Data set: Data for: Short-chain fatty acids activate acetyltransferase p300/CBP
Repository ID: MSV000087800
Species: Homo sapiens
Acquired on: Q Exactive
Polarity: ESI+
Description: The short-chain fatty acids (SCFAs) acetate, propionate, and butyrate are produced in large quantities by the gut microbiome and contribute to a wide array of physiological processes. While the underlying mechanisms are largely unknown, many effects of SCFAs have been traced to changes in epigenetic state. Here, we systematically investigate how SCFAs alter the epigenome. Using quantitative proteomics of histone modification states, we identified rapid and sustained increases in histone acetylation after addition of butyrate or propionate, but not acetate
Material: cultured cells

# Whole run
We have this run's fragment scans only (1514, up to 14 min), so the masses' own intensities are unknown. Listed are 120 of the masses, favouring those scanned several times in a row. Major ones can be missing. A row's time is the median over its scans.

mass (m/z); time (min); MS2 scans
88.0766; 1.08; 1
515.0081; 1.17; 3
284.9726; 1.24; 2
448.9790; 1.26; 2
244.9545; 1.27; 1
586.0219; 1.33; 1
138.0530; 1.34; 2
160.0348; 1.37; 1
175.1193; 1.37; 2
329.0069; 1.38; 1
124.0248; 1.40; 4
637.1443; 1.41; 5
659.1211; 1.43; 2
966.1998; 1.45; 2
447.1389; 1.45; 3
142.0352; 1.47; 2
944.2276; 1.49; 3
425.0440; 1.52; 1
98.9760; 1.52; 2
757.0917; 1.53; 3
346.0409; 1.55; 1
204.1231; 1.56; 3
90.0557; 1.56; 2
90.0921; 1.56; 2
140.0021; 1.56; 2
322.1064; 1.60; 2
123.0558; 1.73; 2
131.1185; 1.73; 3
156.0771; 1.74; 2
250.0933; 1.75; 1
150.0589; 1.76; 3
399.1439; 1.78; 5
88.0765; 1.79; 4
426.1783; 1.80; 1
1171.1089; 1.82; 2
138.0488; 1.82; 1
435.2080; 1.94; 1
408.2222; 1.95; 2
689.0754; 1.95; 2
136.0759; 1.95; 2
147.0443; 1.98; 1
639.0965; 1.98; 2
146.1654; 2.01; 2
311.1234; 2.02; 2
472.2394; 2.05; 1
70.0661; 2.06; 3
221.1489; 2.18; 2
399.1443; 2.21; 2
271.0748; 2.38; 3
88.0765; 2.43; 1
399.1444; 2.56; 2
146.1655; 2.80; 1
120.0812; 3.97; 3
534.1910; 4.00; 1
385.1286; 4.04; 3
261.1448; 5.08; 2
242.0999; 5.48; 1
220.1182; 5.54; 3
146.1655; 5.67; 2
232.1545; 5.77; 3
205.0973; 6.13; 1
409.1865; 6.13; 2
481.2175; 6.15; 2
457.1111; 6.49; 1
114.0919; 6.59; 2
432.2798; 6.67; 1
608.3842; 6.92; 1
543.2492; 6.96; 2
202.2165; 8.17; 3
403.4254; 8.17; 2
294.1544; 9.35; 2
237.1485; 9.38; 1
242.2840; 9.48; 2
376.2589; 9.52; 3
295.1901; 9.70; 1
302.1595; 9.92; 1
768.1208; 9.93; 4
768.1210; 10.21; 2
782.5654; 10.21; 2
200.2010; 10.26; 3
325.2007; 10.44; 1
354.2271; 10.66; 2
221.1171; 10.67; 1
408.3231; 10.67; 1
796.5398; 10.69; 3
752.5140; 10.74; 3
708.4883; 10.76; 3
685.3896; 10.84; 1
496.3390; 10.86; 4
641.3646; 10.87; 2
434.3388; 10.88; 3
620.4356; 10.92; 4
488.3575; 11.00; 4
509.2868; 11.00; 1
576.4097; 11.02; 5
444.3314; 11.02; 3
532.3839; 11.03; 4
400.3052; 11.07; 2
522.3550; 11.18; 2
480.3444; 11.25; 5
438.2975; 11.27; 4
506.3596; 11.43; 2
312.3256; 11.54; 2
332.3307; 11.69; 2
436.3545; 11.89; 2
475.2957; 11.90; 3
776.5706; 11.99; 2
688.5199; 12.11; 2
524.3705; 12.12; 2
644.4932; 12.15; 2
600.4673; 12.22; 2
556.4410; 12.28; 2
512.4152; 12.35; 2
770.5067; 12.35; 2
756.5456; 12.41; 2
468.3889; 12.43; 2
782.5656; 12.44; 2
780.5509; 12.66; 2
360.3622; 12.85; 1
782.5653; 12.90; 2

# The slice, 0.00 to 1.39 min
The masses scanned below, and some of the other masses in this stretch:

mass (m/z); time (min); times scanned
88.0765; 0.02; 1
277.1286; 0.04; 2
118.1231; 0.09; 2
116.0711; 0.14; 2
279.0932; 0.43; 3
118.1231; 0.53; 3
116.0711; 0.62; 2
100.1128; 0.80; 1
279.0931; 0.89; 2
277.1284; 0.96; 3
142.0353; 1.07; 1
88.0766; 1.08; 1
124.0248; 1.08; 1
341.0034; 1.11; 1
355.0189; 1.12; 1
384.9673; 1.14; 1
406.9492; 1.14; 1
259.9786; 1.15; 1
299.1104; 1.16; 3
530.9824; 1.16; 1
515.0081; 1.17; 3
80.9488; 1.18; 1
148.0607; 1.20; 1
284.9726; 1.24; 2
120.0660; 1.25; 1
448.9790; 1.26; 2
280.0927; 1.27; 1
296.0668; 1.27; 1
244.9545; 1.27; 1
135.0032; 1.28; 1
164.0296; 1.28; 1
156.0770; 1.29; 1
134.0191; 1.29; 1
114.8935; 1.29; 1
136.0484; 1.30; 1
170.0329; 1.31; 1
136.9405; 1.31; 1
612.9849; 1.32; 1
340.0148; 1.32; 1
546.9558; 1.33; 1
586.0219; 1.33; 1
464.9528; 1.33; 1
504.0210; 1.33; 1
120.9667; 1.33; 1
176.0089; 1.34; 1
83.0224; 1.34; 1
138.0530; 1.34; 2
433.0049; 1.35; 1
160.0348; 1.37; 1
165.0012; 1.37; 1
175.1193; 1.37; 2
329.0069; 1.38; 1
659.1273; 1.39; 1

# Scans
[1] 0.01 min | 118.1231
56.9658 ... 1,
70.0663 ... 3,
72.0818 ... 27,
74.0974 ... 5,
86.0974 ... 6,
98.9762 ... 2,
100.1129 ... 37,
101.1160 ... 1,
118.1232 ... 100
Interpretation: [M+H]+ of C6H15NO: N,N-Diethylethanolamine, CCN(CC)CCO. Likely class: Organonitrogen compounds.
Candidates for C6H15NO [M+H]+, with the chance of each:
N,N-Diethylethanolamine, CCN(CC)CCO, p=97%
not listed, p=3%
Peak assignments:
70.0663 C4H8N+
72.0818 C4H10N+ loss of C2H6O
74.0974 C4H12N+ loss of C2H4O
86.0974 C5H12N+ loss of CH4O
100.1129 C6H14N+ loss of H2O
118.1232 C6H16NO+ (precursor)

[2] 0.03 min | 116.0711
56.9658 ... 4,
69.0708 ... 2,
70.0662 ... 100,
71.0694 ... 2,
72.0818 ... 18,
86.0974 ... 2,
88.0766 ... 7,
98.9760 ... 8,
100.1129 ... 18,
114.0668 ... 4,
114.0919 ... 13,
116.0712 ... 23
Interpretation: Tentatively Proline, O=C(O)C1CCCN1 or a related isomer (C5H9NO2, [M+H]+). Likely class: Carboxylic acids and derivatives.
Candidates for C5H9NO2 [M+H]+, with the chance of each:
Proline, O=C(O)C1CCCN1, p=48%
not listed, p=52%
Peak assignments:
70.0662 C4H8N+ loss of CH2O2
72.0818 C4H10N+ loss of CO2
88.0766 C4H10NO+ loss of CO
116.0712 C5H10NO2+ (precursor)

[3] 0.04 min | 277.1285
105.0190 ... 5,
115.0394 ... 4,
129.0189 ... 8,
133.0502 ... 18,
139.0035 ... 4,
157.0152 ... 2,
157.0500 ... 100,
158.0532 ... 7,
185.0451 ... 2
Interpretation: Triethyl citrate, C12H20O7, [M+H]+, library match (level 2). SMILES CCOC(=O)CC(O)(CC(=O)OCC)C(=O)OCC. Compound class: Organic acids and derivatives > Carboxylic acids and derivatives.
Peak assignments:
105.0190 C3H5O4+
115.0394 C5H7O3+
129.0189 C5H5O4+
133.0502 C5H9O4+
157.0500 C7H9O4+

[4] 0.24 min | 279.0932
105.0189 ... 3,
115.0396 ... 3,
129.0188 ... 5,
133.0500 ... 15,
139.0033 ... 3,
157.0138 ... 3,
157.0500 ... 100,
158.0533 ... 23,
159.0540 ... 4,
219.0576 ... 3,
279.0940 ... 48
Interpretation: Tentative composition C18H16OP+. Much of the strong signal is not assigned to this ion.

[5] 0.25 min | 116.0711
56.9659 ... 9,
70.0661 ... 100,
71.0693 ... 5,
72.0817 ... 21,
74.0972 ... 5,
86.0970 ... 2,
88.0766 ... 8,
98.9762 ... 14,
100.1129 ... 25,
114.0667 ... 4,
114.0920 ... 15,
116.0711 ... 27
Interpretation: Tentatively Proline, O=C(O)C1CCCN1 or a related isomer (C5H9NO2, [M+H]+). Likely class: Carboxylic acids and derivatives.
Candidates for C5H9NO2 [M+H]+, with the chance of each:
Proline, O=C(O)C1CCCN1, p=48%
not listed, p=52%
Peak assignments:
70.0661 C4H8N+ loss of CH2O2
72.0817 C4H10N+ loss of CO2
88.0766 C4H10NO+ loss of CO

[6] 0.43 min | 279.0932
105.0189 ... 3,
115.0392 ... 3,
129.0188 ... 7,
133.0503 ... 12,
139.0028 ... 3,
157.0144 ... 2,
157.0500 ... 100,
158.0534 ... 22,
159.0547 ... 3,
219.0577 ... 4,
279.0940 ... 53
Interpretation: Tentative composition C18H16OP+. Much of the strong signal is not assigned to this ion.

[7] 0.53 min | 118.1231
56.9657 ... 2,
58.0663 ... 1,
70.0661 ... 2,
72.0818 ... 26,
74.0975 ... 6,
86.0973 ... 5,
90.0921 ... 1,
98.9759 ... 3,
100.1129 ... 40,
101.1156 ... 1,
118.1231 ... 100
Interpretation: [M+H]+ of C6H15NO: N,N-Diethylethanolamine, CCN(CC)CCO. Likely class: Organonitrogen compounds.
Candidates for C6H15NO [M+H]+, with the chance of each:
N,N-Diethylethanolamine, CCN(CC)CCO, p=97%
not listed, p=3%
Peak assignments:
70.0661 C4H8N+
72.0818 C4H10N+ loss of C2H6O
74.0975 C4H12N+ loss of C2H4O
86.0973 C5H12N+ loss of CH4O
100.1129 C6H14N+ loss of H2O
118.1231 C6H16NO+ (precursor)

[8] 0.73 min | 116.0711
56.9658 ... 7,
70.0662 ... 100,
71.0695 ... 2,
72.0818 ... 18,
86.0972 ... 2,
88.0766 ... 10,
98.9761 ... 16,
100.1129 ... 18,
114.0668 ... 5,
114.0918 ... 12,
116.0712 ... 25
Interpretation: Tentatively Proline, O=C(O)C1CCCN1 or a related isomer (C5H9NO2, [M+H]+). Likely class: Carboxylic acids and derivatives.
Candidates for C5H9NO2 [M+H]+, with the chance of each:
Proline, O=C(O)C1CCCN1, p=47%
not listed, p=53%
Peak assignments:
70.0662 C4H8N+ loss of CH2O2
72.0818 C4H10N+ loss of CO2
88.0766 C4H10NO+ loss of CO

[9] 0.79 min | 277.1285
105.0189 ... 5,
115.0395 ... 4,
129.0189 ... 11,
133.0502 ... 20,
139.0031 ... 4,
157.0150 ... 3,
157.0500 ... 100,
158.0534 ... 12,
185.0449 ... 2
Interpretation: [M+H]+ of Triethyl citrate (C12H20O7); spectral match. CCOC(=O)CC(O)(CC(=O)OCC)C(=O)OCC No standard was run, so an isomer is possible. (Carboxylic acids and derivatives).
Peak assignments:
105.0189 C3H5O4+
115.0395 C5H7O3+
129.0189 C5H5O4+
133.0502 C5H9O4+
157.0500 C7H9O4+

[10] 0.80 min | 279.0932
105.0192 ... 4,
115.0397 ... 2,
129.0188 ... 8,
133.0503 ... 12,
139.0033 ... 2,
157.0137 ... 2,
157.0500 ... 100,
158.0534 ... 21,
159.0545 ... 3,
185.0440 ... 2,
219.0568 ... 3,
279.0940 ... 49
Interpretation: Tentative composition C18H16OP+. Much of the strong signal is not assigned to this ion.

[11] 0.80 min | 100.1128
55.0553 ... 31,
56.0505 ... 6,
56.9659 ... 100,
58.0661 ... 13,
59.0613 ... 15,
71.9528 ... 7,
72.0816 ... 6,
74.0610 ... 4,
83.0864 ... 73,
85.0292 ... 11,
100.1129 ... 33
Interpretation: Likely Cyclohexylamine, NC1CCCCC1 (C6H13N, [M+H]+).

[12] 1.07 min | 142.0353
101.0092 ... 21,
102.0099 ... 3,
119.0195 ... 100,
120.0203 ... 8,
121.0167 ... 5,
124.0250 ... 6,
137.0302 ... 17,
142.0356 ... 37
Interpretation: Probably not a sample metabolite as such: magnesium adduct ion, MgC4H8NO3+.

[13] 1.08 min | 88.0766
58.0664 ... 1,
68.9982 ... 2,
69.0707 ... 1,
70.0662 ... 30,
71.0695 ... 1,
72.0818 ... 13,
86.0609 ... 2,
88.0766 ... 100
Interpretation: Tentative composition C4H10NO+.
Peak assignments:
70.0662 C4H8N+ loss of H2O
88.0766 C4H10NO+ (precursor)

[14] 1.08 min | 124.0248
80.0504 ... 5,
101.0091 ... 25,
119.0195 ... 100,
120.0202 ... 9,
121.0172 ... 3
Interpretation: Probably not a sample metabolite as such: magnesium adduct ion, MgC4H6NO2+. A better scan would help confirm this.

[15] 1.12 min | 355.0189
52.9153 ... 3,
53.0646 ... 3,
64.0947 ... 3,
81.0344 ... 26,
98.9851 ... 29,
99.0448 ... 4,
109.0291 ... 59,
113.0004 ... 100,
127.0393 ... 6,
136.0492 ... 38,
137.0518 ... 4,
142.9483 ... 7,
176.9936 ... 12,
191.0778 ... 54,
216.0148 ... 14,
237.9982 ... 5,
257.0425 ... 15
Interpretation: Ion C7H17O12P2+, likely [M+H]+ of C7H16O12P2; structure open. Likely class: Organooxygen compounds. A better scan would help confirm this.
Candidates for C7H16O12P2 [M+H]+, with the chance of each:
COP(=O)(O)OC1C(O)C(O)C(O)C(O)C1OP(=O)(O)O (in silico), p=10%
COP(=O)(O)OC1C(O)C(O)C(OP(=O)(O)O)C(O)C1O (in silico), p=5%
COP(=O)(O)OC1C(O)C(O)C(O)C(OP(=O)(O)O)C1O (in silico), p=4%
not listed, p=81%
Peak assignments:
81.0344 C5H5O+
98.9851 H4O4P+
109.0291 C6H5O2+
113.0004 CH6O4P+
127.0393 C6H7O3+
257.0425 C7H14O8P+ loss of H3PO4

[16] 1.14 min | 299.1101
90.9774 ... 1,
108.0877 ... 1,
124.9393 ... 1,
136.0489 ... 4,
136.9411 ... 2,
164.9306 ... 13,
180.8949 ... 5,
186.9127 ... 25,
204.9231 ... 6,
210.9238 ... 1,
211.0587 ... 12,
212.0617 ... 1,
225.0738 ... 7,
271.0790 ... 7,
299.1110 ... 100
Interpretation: The ion is C12H20NaO7+.

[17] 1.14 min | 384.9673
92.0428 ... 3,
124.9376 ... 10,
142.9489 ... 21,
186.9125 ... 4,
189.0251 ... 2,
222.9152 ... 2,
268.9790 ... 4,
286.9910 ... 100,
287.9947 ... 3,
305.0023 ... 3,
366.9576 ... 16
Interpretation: Mass differences fit H2O to 366.9576, H3PO4 to 286.9910.

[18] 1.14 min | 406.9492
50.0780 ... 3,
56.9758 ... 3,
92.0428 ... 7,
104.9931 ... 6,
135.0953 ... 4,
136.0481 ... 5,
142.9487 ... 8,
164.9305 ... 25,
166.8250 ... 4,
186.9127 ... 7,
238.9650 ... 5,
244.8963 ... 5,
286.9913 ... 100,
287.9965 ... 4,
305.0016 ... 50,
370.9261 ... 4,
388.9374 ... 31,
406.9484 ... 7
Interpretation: Likely inorganic or metal-containing ion. A better scan would help confirm this.

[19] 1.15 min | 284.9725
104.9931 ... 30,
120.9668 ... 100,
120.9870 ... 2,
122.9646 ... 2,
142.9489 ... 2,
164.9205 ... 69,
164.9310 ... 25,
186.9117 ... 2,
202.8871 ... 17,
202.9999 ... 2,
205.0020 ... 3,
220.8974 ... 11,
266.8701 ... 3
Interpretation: Likely inorganic or metal-containing ion.

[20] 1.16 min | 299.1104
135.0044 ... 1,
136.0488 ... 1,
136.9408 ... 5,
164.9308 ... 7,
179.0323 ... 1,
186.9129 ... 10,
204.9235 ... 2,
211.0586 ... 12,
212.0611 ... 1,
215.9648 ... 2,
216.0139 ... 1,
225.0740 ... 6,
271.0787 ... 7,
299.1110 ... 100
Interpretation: Likely Triethyl citrate, CCOC(=O)CC(O)(CC(=O)OCC)C(=O)OCC (C12H20O7, [M+Na]+).

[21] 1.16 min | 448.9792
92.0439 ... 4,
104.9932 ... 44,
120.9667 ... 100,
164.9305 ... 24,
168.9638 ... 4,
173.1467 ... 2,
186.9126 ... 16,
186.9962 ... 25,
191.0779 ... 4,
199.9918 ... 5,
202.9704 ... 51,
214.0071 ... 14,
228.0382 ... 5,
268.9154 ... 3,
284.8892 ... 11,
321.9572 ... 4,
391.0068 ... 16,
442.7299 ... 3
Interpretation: Likely inorganic or metal-containing ion.

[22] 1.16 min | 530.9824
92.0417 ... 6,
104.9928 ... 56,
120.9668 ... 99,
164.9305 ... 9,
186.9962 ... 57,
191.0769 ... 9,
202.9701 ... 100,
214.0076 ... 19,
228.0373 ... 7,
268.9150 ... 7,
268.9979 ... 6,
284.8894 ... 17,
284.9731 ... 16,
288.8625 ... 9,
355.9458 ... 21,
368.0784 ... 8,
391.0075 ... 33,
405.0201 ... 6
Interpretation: Probably not a sample metabolite as such: salt cluster ion, C12H18O12Na6K+.

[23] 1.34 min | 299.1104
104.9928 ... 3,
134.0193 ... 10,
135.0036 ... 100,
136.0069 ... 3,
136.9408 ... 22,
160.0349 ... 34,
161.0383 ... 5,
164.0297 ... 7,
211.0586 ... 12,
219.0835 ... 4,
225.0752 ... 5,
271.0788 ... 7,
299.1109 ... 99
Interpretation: Tentative composition C12H20NaO7+. A better scan would help confirm this.

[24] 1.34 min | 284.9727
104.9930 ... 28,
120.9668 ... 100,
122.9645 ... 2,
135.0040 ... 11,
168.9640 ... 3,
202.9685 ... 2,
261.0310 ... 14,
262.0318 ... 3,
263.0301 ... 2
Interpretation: Likely inorganic or metal-containing ion. A better scan would help confirm this.

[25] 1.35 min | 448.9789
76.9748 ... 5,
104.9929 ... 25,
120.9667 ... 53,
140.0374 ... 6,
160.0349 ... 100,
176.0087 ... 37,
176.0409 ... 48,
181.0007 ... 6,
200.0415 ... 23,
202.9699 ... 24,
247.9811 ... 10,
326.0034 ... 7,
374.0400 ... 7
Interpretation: Likely inorganic or metal-containing ion. A better scan would help confirm this.

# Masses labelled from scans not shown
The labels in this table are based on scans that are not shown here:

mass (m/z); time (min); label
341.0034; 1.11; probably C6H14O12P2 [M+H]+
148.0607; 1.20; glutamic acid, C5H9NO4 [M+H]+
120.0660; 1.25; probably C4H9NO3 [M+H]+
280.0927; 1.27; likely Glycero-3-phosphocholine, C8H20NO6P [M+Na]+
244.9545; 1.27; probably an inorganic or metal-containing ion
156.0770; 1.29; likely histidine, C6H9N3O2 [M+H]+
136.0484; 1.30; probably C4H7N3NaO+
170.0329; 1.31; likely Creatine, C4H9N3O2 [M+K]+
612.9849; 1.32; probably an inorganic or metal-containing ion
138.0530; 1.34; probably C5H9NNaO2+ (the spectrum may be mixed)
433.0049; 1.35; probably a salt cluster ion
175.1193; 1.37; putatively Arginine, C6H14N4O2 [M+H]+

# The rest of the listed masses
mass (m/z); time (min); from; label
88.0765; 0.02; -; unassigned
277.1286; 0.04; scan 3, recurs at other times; putatively Triethyl citrate, C12H20O7 [M+H]+, usually a lab contaminant (perhaps background, or a peak's tail)
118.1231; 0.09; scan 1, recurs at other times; N,N-Diethylethanolamine, C6H15NO [M+H]+, usually a lab contaminant (perhaps background, or a peak's tail)
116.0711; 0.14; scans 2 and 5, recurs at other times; tentatively Proline or an isomer, C5H9NO2 [M+H]+ (perhaps background, or a peak's tail)
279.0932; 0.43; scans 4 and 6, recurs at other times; tentatively C18H16OP+ (the spectrum may be mixed) (perhaps background, or a peak's tail)
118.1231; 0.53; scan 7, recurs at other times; N,N-Diethylethanolamine, C6H15NO [M+H]+, usually a lab contaminant (perhaps background, or a peak's tail)
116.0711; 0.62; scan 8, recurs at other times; tentatively Proline or an isomer, C5H9NO2 [M+H]+ (perhaps background, or a peak's tail)
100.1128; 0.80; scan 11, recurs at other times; likely Cyclohexylamine, C6H13N [M+H]+, usually a lab contaminant (perhaps background, or a peak's tail)
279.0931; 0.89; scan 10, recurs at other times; tentatively C18H16OP+ (the spectrum may be mixed) (perhaps background, or a peak's tail)
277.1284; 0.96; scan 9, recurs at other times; putatively Triethyl citrate, C12H20O7 [M+H]+, usually a lab contaminant (perhaps background, or a peak's tail)
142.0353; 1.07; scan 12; probably a magnesium adduct ion
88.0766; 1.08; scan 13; tentatively C4H10NO+
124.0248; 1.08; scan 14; probably a magnesium adduct ion
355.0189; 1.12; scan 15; probably C7H16O12P2 [M+H]+
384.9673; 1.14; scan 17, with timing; probably [M+2Na-H]+ of the molecule that gives 341.0034 (C6H14O12P2)
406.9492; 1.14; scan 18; probably an inorganic or metal-containing ion
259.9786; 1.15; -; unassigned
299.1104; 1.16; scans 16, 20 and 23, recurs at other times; likely Triethyl citrate, C12H20O7 [M+Na]+, usually a lab contaminant (perhaps background, or a peak's tail)
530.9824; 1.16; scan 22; probably a salt cluster ion
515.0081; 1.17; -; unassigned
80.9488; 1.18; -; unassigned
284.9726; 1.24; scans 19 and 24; probably an inorganic or metal-containing ion
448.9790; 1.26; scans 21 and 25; probably an inorganic or metal-containing ion
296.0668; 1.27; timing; probably [M+K]+ of the molecule that gives 280.0927 (likely Glycero-3-phosphocholine)
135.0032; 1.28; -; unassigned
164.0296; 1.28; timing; probably [M+2Na-H]+ of the molecule that gives 120.0660 (C4H9NO3)
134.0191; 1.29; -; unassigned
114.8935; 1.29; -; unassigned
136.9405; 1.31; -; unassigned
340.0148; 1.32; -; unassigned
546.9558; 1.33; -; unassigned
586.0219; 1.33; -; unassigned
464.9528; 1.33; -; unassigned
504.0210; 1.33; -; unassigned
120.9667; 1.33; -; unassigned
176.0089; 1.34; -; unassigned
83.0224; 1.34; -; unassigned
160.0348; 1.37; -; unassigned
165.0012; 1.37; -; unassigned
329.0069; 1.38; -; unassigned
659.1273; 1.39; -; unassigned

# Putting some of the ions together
- At 1.11 min, 2 masses probably come from one molecule, C6H14O12P2: 341.0034 [M+H]+ and 384.9673 [M+2Na-H]+.
- At 1.25 min, 2 masses probably come from one molecule, C4H9NO3: 120.0660 [M+H]+ and 164.0296 [M+2Na-H]+.
- At 1.27 min, 2 masses probably come from one molecule, likely Glycero-3-phosphocholine (C8H20NO6P): 280.0927 [M+Na]+ and 296.0668 [M+K]+.